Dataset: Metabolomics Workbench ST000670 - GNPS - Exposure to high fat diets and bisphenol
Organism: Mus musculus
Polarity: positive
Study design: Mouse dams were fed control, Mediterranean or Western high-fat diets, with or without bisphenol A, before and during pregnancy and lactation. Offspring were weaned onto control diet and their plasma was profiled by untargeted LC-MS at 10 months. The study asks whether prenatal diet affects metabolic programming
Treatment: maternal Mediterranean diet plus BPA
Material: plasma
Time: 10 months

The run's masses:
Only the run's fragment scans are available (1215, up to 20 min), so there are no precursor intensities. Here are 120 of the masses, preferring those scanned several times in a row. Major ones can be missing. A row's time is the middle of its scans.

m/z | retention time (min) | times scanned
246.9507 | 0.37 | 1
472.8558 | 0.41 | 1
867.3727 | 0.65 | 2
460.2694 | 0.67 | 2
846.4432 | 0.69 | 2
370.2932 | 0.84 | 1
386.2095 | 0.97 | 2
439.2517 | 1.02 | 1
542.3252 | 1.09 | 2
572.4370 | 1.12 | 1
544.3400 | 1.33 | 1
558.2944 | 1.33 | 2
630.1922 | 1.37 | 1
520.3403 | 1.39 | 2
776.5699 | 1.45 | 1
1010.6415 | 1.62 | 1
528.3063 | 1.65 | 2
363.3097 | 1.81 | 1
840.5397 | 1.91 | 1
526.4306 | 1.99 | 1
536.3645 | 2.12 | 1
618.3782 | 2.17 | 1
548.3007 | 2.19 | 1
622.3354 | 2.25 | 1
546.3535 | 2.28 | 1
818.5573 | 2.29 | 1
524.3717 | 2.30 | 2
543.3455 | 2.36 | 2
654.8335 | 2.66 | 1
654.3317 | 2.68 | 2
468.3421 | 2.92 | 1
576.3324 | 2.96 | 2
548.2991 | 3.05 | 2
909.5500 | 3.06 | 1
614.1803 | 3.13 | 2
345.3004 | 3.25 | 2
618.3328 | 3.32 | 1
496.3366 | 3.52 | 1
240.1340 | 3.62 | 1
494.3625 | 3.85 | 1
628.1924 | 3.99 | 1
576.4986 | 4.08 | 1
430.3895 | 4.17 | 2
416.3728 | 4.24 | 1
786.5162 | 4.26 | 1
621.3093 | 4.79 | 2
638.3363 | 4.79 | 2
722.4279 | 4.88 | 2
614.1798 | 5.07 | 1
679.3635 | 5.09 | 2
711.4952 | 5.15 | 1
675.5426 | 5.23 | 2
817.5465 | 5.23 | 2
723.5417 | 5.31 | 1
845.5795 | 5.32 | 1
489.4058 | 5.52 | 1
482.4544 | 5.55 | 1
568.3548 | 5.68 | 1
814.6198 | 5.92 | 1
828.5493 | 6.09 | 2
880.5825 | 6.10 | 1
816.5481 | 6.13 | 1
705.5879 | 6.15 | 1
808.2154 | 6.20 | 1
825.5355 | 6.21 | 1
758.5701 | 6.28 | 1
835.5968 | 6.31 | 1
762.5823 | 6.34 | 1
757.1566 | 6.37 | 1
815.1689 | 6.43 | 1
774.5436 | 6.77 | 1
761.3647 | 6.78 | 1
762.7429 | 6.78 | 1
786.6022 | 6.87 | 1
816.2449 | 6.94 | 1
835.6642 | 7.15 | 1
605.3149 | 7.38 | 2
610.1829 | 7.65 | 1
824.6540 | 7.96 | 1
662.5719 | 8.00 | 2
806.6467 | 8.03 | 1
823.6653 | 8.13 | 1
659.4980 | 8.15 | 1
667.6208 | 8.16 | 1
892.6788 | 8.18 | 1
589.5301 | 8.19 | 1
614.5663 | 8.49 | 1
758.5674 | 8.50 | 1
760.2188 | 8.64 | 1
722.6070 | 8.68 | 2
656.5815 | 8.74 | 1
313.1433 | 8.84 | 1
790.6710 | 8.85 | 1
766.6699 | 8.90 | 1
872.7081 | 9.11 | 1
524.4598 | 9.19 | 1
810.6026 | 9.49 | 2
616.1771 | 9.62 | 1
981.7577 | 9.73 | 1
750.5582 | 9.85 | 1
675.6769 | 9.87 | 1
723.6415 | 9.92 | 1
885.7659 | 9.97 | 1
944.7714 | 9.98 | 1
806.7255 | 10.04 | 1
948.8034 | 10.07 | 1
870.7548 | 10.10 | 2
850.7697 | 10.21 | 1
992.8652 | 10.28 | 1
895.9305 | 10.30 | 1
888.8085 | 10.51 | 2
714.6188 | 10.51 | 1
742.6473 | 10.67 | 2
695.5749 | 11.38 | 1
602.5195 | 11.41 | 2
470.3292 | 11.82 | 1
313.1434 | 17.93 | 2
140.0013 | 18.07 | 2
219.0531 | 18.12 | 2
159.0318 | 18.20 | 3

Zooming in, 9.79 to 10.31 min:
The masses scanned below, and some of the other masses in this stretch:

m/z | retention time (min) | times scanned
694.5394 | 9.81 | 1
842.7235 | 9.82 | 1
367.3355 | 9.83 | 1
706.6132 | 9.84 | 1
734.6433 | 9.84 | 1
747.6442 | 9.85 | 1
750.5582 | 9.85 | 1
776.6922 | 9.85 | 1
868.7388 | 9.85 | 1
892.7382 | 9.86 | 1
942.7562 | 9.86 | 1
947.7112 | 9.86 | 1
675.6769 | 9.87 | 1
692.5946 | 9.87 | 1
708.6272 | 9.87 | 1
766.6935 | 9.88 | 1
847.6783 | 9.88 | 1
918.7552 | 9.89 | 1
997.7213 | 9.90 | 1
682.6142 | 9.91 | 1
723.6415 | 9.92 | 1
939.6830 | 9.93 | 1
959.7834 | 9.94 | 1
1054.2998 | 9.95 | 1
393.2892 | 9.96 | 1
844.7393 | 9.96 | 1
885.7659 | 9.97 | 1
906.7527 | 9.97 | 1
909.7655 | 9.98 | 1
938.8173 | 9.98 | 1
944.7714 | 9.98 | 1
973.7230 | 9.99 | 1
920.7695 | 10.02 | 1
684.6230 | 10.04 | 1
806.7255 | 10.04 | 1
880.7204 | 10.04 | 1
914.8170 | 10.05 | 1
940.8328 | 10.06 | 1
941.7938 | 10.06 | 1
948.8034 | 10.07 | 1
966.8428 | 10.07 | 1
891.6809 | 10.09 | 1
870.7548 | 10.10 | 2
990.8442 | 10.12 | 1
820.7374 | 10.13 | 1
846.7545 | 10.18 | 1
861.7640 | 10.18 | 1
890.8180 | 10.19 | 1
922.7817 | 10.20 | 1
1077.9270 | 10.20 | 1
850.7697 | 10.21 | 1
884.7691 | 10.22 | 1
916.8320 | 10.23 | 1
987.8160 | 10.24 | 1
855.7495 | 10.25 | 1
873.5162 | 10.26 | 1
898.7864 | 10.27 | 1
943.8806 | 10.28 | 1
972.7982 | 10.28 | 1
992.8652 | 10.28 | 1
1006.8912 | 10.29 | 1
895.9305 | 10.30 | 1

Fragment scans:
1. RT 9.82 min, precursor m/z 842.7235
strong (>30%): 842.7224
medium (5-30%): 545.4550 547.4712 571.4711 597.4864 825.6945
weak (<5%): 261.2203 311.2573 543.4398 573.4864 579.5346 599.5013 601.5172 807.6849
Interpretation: triacylglycerol; TG 50:5; C53H92O6; [M+NH4]+.
Annotated peaks: 261.2203: C18H29O+ | 311.2573: C19H35O3+ | 543.4398: C35H59O4+ | 545.4550: C35H61O4+ | 547.4712: C35H63O4+ | 571.4711: C37H63O4+ | 573.4864: C37H65O4+ | 579.5346: C37H71O4+ | 597.4864: C39H65O4+ | 599.5013: C39H67O4+ | 601.5172: C39H69O4+ | 807.6849: C53H91O5+ loss of H2O + NH3 | 825.6945: C53H93O6+ loss of NH3 | 842.7224: C53H96NO6+ (precursor)

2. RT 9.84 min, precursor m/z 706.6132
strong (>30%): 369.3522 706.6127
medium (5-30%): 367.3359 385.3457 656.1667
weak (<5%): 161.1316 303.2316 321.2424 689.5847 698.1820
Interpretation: Lipid CE 20:4;O (C47H76O3, [M+NH4]+); chains and positions are not fixed. (p = 0.97).
Annotated peaks: 303.2316: C20H31O2+ | 367.3359: C27H43+ | 369.3522: C27H45+ | 385.3457: C27H45O+ | 689.5847: C47H77O3+ loss of NH3 | 706.6127: C47H80NO3+ (precursor)

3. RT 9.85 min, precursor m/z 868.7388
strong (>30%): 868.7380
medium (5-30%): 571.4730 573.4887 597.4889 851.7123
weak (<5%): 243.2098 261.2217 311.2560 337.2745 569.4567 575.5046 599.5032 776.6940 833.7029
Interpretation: Lipid: TG 52:6 (C55H94O6, [M+NH4]+).
Annotated peaks: 243.2098: C18H27+ | 261.2217: C18H29O+ | 337.2745: C21H37O3+ | 571.4730: C37H63O4+ | 573.4887: C37H65O4+ | 597.4889: C39H65O4+ | 599.5032: C39H67O4+ | 776.6940: C52H90NO3+ loss of C3H8O3 | 833.7029: C55H93O5+ loss of H2O + NH3 | 851.7123: C55H95O6+ loss of NH3 | 868.7380: C55H98NO6+ (precursor)

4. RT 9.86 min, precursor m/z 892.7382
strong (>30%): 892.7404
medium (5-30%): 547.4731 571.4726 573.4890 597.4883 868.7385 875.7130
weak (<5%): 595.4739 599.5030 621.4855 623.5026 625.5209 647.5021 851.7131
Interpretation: Ion formula C57H98NO6+; adduct and structure open. (p = 0.99).
Annotated peaks: 547.4731: C35H63O4+ | 571.4726: C37H63O4+ | 573.4890: C37H65O4+ | 595.4739: C39H63O4+ | 597.4883: C39H65O4+ | 599.5030: C39H67O4+ | 621.4855: C41H65O4+ | 623.5026: C41H67O4+ | 625.5209: C41H69O4+ | 647.5021: C43H67O4+ | 851.7131: C55H95O6+ loss of C2H3N | 875.7130: C57H95O6+ loss of NH3 | 892.7404: C57H98NO6+ (precursor)

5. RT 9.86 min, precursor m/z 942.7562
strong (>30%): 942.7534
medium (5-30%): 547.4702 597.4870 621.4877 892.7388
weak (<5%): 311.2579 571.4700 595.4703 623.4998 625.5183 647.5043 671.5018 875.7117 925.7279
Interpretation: Ion formula C61H100NO6+; adduct and structure open. (p = 0.96). Likely class: Glycerolipids.
Annotated peaks: 311.2579: C19H35O3+ | 547.4702: C35H63O4+ | 571.4700: C37H63O4+ | 595.4703: C39H63O4+ | 597.4870: C39H65O4+ | 621.4877: C41H65O4+ | 623.4998: C41H67O4+ | 625.5183: C41H69O4+ | 647.5043: C43H67O4+ | 671.5018: C45H67O4+ | 875.7117: C57H95O6+ loss of C4H5N | 892.7388: C57H98NO6+ loss of C4H2 | 925.7279: C61H97O6+ loss of NH3 | 942.7534: C61H100NO6+ (precursor)

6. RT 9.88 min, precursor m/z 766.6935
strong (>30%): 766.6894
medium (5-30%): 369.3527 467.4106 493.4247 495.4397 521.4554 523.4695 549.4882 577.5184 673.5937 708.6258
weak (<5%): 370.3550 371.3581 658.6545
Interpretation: Level 3: TG 44:1 | C47H88O6 | [M+NH4]+.
Annotated peaks: 369.3527: C27H45+ | 467.4106: C29H55O4+ | 493.4247: C31H57O4+ | 495.4397: C31H59O4+ | 521.4554: C33H61O4+ | 523.4695: C33H63O4+ | 549.4882: C35H65O4+ | 577.5184: C37H69O4+ | 658.6545: C44H84NO2+ | 766.6894: C47H92NO6+ (precursor)

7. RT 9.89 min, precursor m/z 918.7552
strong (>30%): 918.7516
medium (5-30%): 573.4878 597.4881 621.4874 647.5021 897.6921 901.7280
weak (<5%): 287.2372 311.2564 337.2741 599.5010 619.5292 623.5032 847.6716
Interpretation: Lipid: TG 56:9 (C59H96O6, [M+NH4]+). Sum composition; the individual chains are not resolved.
Annotated peaks: 287.2372: C20H31O+ | 311.2564: C19H35O3+ | 337.2741: C21H37O3+ | 573.4878: C37H65O4+ | 597.4881: C39H65O4+ | 599.5010: C39H67O4+ | 619.5292: C39H71O5+ | 621.4874: C41H65O4+ | 623.5032: C41H67O4+ | 647.5021: C43H67O4+ | 901.7280: C59H97O6+ loss of NH3 | 918.7516: C59H100NO6+ (precursor)

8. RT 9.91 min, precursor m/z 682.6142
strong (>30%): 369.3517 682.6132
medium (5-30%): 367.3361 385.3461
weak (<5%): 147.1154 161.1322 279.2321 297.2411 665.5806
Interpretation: Lipid CE 18:2;O (C45H76O3, [M+NH4]+); chains and positions are not fixed. (p = 0.94).
Annotated peaks: 367.3361: C27H43+ | 369.3517: C27H45+ | 385.3461: C27H45O+ | 682.6132: C45H80NO3+ (precursor)

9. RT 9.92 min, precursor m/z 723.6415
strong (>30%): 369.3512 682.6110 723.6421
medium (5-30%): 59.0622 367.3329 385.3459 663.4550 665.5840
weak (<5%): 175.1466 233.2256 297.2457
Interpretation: Ion formula C47H83N2O3+; adduct and structure open. This ion alone may not settle the call. (p = 0.91).
Annotated peaks: 367.3329: C22H43N2O2+ | 369.3512: C27H45+ | 385.3459: C27H45O+ | 665.5840: C45H77O3+ loss of C2H6N2 | 682.6110: C45H80NO3+ loss of C2H3N | 723.6421: C47H83N2O3+ (precursor)

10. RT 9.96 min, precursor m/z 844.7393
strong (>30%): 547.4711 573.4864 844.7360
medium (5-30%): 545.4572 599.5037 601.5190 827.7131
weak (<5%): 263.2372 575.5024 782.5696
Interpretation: triacylglycerol; TG 50:4; C53H94O6; [M+NH4]+.
Annotated peaks: 545.4572: C35H61O4+ | 547.4711: C35H63O4+ | 573.4864: C37H65O4+ | 599.5037: C39H67O4+ | 601.5190: C39H69O4+ | 827.7131: C53H95O6+ loss of NH3 | 844.7360: C53H98NO6+ (precursor)

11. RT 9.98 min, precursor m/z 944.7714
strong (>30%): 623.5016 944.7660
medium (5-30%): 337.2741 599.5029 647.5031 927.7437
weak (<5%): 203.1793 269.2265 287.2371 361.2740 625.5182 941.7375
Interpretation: [M+NH4]+ of TG 58:10, C61H98O6 (rule-based lipid annotation).
Annotated peaks: 203.1793: C15H23+ | 269.2265: C20H29+ | 287.2371: C20H31O+ | 337.2741: C21H37O3+ | 599.5029: C39H67O4+ | 623.5016: C41H67O4+ | 625.5182: C41H69O4+ | 647.5031: C43H67O4+ | 927.7437: C61H99O6+ loss of NH3 | 944.7660: C61H102NO6+ (precursor)

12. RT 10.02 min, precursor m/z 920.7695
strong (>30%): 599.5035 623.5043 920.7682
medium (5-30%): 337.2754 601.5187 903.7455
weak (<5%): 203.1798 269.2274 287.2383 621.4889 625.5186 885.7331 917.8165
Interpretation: triacylglycerol; TG 56:8; C59H98O6; [M+NH4]+.
Annotated peaks: 269.2274: C20H29+ | 287.2383: C20H31O+ | 337.2754: C21H37O3+ | 599.5035: C39H67O4+ | 601.5187: C39H69O4+ | 623.5043: C41H67O4+ | 903.7455: C59H99O6+ loss of NH3 | 920.7682: C59H102NO6+ (precursor)

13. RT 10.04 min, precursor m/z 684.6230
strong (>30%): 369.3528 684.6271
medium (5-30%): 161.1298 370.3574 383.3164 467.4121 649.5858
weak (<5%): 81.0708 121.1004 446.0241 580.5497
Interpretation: C45H82NO3+; most likely C45H78O3 as [M+NH4]+. No structure assigned. (p = 0.87).
Annotated peaks: 369.3528: C27H45+ | 467.4121: C32H53NO+• | 684.6271: C45H82NO3+ (precursor)

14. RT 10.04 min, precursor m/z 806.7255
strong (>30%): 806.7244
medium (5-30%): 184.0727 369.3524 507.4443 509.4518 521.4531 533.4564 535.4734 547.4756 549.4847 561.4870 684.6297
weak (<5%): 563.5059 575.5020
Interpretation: Level 3: TG 47:2 | C50H92O6 | [M+NH4]+.
Annotated peaks: 369.3524: C27H45+ | 507.4443: C32H59O4+ | 521.4531: C33H61O4+ | 533.4564: C34H61O4+ | 535.4734: C34H63O4+ | 547.4756: C35H63O4+ | 549.4847: C35H65O4+ | 561.4870: C36H65O4+ | 563.5059: C36H67O4+ | 575.5020: C37H67O4+ | 806.7244: C50H96NO6+ (precursor)

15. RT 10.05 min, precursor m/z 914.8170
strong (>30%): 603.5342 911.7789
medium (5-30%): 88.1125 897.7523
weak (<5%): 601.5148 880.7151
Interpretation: Ion formula probably C58H108NO6+.

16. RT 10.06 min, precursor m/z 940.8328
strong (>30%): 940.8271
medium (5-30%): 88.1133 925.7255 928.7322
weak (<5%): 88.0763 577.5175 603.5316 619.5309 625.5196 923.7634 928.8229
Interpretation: Ion formula C60H110NO6+; adduct and structure open. This scan alone may not settle the call. (p = 0.90).
Annotated peaks: 577.5175: C37H69O4+ | 603.5316: C39H71O4+ | 619.5309: C39H71O5+ | 625.5196: C41H69O4+ | 940.8271: C60H110NO6+ (precursor)

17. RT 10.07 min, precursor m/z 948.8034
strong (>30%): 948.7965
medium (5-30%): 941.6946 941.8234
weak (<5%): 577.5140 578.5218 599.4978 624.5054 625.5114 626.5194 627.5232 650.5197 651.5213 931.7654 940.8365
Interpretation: Ion formula C61H106NO6+; adduct and structure open.

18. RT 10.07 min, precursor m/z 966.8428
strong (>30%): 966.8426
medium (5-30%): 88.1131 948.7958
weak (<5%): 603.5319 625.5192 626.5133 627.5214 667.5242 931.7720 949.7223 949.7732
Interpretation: Ion formula probably C62H112NO6+. This scan alone may not settle the call.

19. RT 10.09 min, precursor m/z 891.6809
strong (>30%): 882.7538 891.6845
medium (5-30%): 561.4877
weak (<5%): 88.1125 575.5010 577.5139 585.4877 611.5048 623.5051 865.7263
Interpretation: Ion formula probably C55H96KO6+. This ion alone may not settle the call.

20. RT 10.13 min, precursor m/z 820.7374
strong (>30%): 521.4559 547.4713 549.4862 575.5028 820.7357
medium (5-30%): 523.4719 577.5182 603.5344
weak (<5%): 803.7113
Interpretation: Level 3: TG 48:2 | C51H94O6 | [M+NH4]+.
Annotated peaks: 521.4559: C33H61O4+ | 523.4719: C33H63O4+ | 547.4713: C35H63O4+ | 549.4862: C35H65O4+ | 575.5028: C37H67O4+ | 577.5182: C37H69O4+ | 603.5344: C39H71O4+ | 803.7113: C51H95O6+ loss of NH3 | 820.7357: C51H98NO6+ (precursor)

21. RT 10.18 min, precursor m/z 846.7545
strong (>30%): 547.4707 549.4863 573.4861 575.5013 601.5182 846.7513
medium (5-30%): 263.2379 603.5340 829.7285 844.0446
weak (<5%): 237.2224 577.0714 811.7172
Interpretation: Lipid: TG 50:3 (C53H96O6, [M+NH4]+).
Annotated peaks: 263.2379: C18H31O+ | 547.4707: C35H63O4+ | 549.4863: C35H65O4+ | 573.4861: C37H65O4+ | 575.5013: C37H67O4+ | 601.5182: C39H69O4+ | 603.5340: C39H71O4+ | 811.7172: C53H95O5+ loss of H2O + NH3 | 829.7285: C53H97O6+ loss of NH3 | 846.7513: C53H100NO6+ (precursor)

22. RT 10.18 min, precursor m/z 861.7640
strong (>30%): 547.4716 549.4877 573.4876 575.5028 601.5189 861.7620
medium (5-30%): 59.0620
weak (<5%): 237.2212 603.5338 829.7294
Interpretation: Ion formula probably C53H101N2O6+. This ion alone may not settle the call. (p = 0.51)

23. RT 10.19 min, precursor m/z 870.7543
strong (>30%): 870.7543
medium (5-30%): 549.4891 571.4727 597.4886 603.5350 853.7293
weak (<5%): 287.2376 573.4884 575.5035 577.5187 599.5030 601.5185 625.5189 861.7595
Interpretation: Lipid: TG 52:5 (C55H96O6, [M+NH4]+).
Annotated peaks: 287.2376: C20H31O+ | 549.4891: C35H65O4+ | 571.4727: C37H63O4+ | 573.4884: C37H65O4+ | 575.5035: C37H67O4+ | 577.5187: C37H69O4+ | 597.4886: C39H65O4+ | 599.5030: C39H67O4+ | 601.5185: C39H69O4+ | 603.5350: C39H71O4+ | 625.5189: C41H69O4+ | 853.7293: C55H97O6+ loss of NH3 | 870.7543: C55H100NO6+ (precursor)

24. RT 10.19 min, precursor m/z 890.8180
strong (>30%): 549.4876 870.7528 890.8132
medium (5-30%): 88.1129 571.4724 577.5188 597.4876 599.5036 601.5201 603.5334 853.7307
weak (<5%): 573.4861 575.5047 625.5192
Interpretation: Ion formula probably C56H108NO6+. (p = 0.68).
Annotated peaks: 549.4876: C35H65O4+ | 575.5047: C37H67O4+ | 577.5188: C37H69O4+ | 603.5334: C39H71O4+ | 890.8132: C56H108NO6+ (precursor)

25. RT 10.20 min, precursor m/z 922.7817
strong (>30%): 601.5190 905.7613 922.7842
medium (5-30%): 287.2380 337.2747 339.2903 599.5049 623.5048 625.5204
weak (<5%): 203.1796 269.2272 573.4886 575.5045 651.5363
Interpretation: Lipid: TG 56:7 (C59H100O6, [M+NH4]+). Sum composition; the individual chains are not resolved.
Annotated peaks: 269.2272: C20H29+ | 287.2380: C20H31O+ | 337.2747: C21H37O3+ | 339.2903: C21H39O3+ | 573.4886: C37H65O4+ | 599.5049: C39H67O4+ | 601.5190: C39H69O4+ | 623.5048: C41H67O4+ | 625.5204: C41H69O4+ | 651.5363: C43H71O4+ | 905.7613: C59H101O6+ loss of NH3 | 922.7842: C59H104NO6+ (precursor)

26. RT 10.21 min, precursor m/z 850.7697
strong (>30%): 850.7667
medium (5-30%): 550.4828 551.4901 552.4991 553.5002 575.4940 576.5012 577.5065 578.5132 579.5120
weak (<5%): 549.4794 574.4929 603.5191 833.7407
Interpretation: Precursor loses NH3 to 833.7407. No confident formula. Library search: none. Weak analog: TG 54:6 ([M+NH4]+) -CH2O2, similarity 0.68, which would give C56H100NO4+.

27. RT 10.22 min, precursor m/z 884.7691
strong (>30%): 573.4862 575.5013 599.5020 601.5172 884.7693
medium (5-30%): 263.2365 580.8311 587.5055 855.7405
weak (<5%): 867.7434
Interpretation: Level 3: TG 53:5 | C56H98O6 | [M+NH4]+.
Annotated peaks: 263.2365: C18H31O+ | 573.4862: C37H65O4+ | 575.5013: C37H67O4+ | 587.5055: C38H67O4+ | 599.5020: C39H67O4+ | 601.5172: C39H69O4+ | 855.7405: C55H99O6+ loss of CH3N | 867.7434: C56H99O6+ loss of NH3 | 884.7693: C56H102NO6+ (precursor)

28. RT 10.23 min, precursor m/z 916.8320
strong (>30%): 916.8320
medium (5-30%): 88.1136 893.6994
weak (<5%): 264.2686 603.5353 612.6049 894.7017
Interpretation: Ion formula probably C58H110NO6+. This scan alone may not settle the call.

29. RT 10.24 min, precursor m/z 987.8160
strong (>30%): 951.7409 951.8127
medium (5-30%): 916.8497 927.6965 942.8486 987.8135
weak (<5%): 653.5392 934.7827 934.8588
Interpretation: Ion formula probably C63H107N2O6+. This ion alone may not settle the call. Much of the strong signal is not assigned to this ion.

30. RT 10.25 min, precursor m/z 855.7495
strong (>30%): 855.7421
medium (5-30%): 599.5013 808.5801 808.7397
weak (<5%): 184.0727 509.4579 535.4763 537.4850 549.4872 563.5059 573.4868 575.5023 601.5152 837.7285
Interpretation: Ion formula probably C55H99O6+. (p = 0.77).
Annotated peaks: 509.4579: C32H61O4+ | 535.4763: C34H63O4+ | 537.4850: C34H65O4+ | 549.4872: C35H65O4+ | 563.5059: C36H67O4+ | 573.4868: C37H65O4+ | 575.5023: C37H67O4+ | 599.5013: C39H67O4+ | 601.5152: C39H69O4+ | 837.7285: C55H97O5+ loss of H2O | 855.7421: C55H99O6+ (precursor)

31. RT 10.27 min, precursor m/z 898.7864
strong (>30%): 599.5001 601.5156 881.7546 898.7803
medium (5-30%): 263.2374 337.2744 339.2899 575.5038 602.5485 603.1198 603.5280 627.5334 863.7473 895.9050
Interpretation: Level 3: TG 54:5 | C57H100O6 | [M+NH4]+. Only the total of carbons and double bonds is known.
Annotated peaks: 263.2374: C18H31O+ | 337.2744: C21H37O3+ | 339.2899: C21H39O3+ | 575.5038: C37H67O4+ | 599.5001: C39H67O4+ | 601.5156: C39H69O4+ | 627.5334: C41H71O4+ | 863.7473: C57H99O5+ loss of H2O + NH3 | 881.7546: C57H101O6+ loss of NH3 | 898.7803: C57H104NO6+ (precursor)

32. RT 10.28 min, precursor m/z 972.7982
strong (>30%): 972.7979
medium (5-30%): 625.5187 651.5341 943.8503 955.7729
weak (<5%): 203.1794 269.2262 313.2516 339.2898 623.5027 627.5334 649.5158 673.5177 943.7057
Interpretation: triacylglycerol; TG 60:10; C63H102O6; [M+NH4]+. Only the total of carbons and double bonds is known.
Annotated peaks: 269.2262: C20H29+ | 313.2516: C22H33O+ | 339.2898: C21H39O3+ | 623.5027: C41H67O4+ | 625.5187: C41H69O4+ | 627.5334: C41H71O4+ | 649.5158: C43H69O4+ | 651.5341: C43H71O4+ | 673.5177: C45H69O4+ | 955.7729: C63H103O6+ loss of NH3 | 972.7979: C63H106NO6+ (precursor)

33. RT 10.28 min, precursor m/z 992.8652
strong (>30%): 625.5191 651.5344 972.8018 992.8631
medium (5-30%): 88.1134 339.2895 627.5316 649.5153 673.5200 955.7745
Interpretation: Ion formula probably C64H114NO6+.

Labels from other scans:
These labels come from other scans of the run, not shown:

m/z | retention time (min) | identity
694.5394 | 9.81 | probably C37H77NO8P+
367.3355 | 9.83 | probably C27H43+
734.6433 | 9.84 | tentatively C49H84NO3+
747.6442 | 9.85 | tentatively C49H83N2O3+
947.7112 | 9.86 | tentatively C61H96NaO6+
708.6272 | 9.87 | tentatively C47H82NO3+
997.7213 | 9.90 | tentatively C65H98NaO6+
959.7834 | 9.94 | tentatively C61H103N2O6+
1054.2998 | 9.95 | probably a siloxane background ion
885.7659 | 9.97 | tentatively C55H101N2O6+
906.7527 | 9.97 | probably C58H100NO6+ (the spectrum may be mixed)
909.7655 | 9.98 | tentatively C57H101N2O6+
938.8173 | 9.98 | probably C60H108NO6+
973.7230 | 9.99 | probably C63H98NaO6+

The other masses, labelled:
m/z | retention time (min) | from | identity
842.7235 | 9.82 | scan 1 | TG 50:5, C53H92O6 [M+NH4]+
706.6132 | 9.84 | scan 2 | CE 20:4;O, C47H76O3 [M+NH4]+
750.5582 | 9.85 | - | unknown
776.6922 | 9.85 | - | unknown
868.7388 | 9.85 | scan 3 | TG 52:6, C55H94O6 [M+NH4]+
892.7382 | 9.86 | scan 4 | C57H98NO6+
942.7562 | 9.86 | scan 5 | C61H100NO6+
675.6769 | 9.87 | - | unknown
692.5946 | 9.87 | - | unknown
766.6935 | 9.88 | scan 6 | TG 44:1, C47H88O6 [M+NH4]+
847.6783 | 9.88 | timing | probably [M+Na]+ of the molecule that gives 842.7235 (TG 50:5)
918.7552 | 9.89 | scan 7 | TG 56:9, C59H96O6 [M+NH4]+
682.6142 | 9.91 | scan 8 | CE 18:2;O, C45H76O3 [M+NH4]+
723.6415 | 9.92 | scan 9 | probably C47H83N2O3+
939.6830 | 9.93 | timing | probably [M+K]+ of the molecule that gives 918.7552 (TG 56:9)
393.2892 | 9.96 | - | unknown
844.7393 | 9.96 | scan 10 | TG 50:4, C53H94O6 [M+NH4]+
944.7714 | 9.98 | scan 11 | TG 58:10, C61H98O6 [M+NH4]+
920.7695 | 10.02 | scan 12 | TG 56:8, C59H98O6 [M+NH4]+
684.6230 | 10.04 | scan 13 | probably C45H78O3 [M+NH4]+
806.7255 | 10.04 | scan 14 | TG 47:2, C50H92O6 [M+NH4]+
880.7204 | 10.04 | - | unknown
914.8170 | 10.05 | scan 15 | tentatively C58H108NO6+
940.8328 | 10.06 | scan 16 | probably C60H110NO6+
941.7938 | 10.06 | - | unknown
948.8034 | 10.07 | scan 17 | probably C61H106NO6+
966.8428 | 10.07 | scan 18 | tentatively C62H112NO6+
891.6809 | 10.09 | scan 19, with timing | probably [M+K]+ of the molecule that gives 870.7548 (TG 52:5)
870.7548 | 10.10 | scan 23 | TG 52:5, C55H96O6 [M+NH4]+
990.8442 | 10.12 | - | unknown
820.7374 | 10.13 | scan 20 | TG 48:2, C51H94O6 [M+NH4]+
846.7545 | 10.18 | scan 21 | TG 50:3, C53H96O6 [M+NH4]+
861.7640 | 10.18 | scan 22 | tentatively C53H101N2O6+
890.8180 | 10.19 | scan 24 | tentatively C56H108NO6+
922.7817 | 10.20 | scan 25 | TG 56:7, C59H100O6 [M+NH4]+
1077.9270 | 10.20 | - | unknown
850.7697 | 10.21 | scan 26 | unknown
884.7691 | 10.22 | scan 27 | TG 53:5, C56H98O6 [M+NH4]+
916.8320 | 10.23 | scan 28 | tentatively C58H110NO6+
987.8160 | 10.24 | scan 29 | tentatively C63H107N2O6+ (the spectrum may be mixed)
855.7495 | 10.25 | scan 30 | tentatively C55H99O6+
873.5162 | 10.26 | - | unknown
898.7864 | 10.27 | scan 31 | TG 54:5, C57H100O6 [M+NH4]+
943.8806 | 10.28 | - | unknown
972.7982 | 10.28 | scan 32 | TG 60:10, C63H102O6 [M+NH4]+
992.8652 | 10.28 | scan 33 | tentatively C64H114NO6+
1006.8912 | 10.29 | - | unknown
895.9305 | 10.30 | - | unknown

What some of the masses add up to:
- At 9.82 min, 2 masses probably come from one molecule, TG 50:5 (C53H92O6): 842.7235 [M+NH4]+ and 847.6783 [M+Na]+.
- At 9.89 min, 2 masses probably come from one molecule, TG 56:9 (C59H96O6): 918.7552 [M+NH4]+ and 939.6830 [M+K]+.
- At 10.10 min, 2 masses probably come from one molecule, TG 52:5 (C55H96O6): 870.7548 [M+NH4]+ and 891.6809 [M+K]+.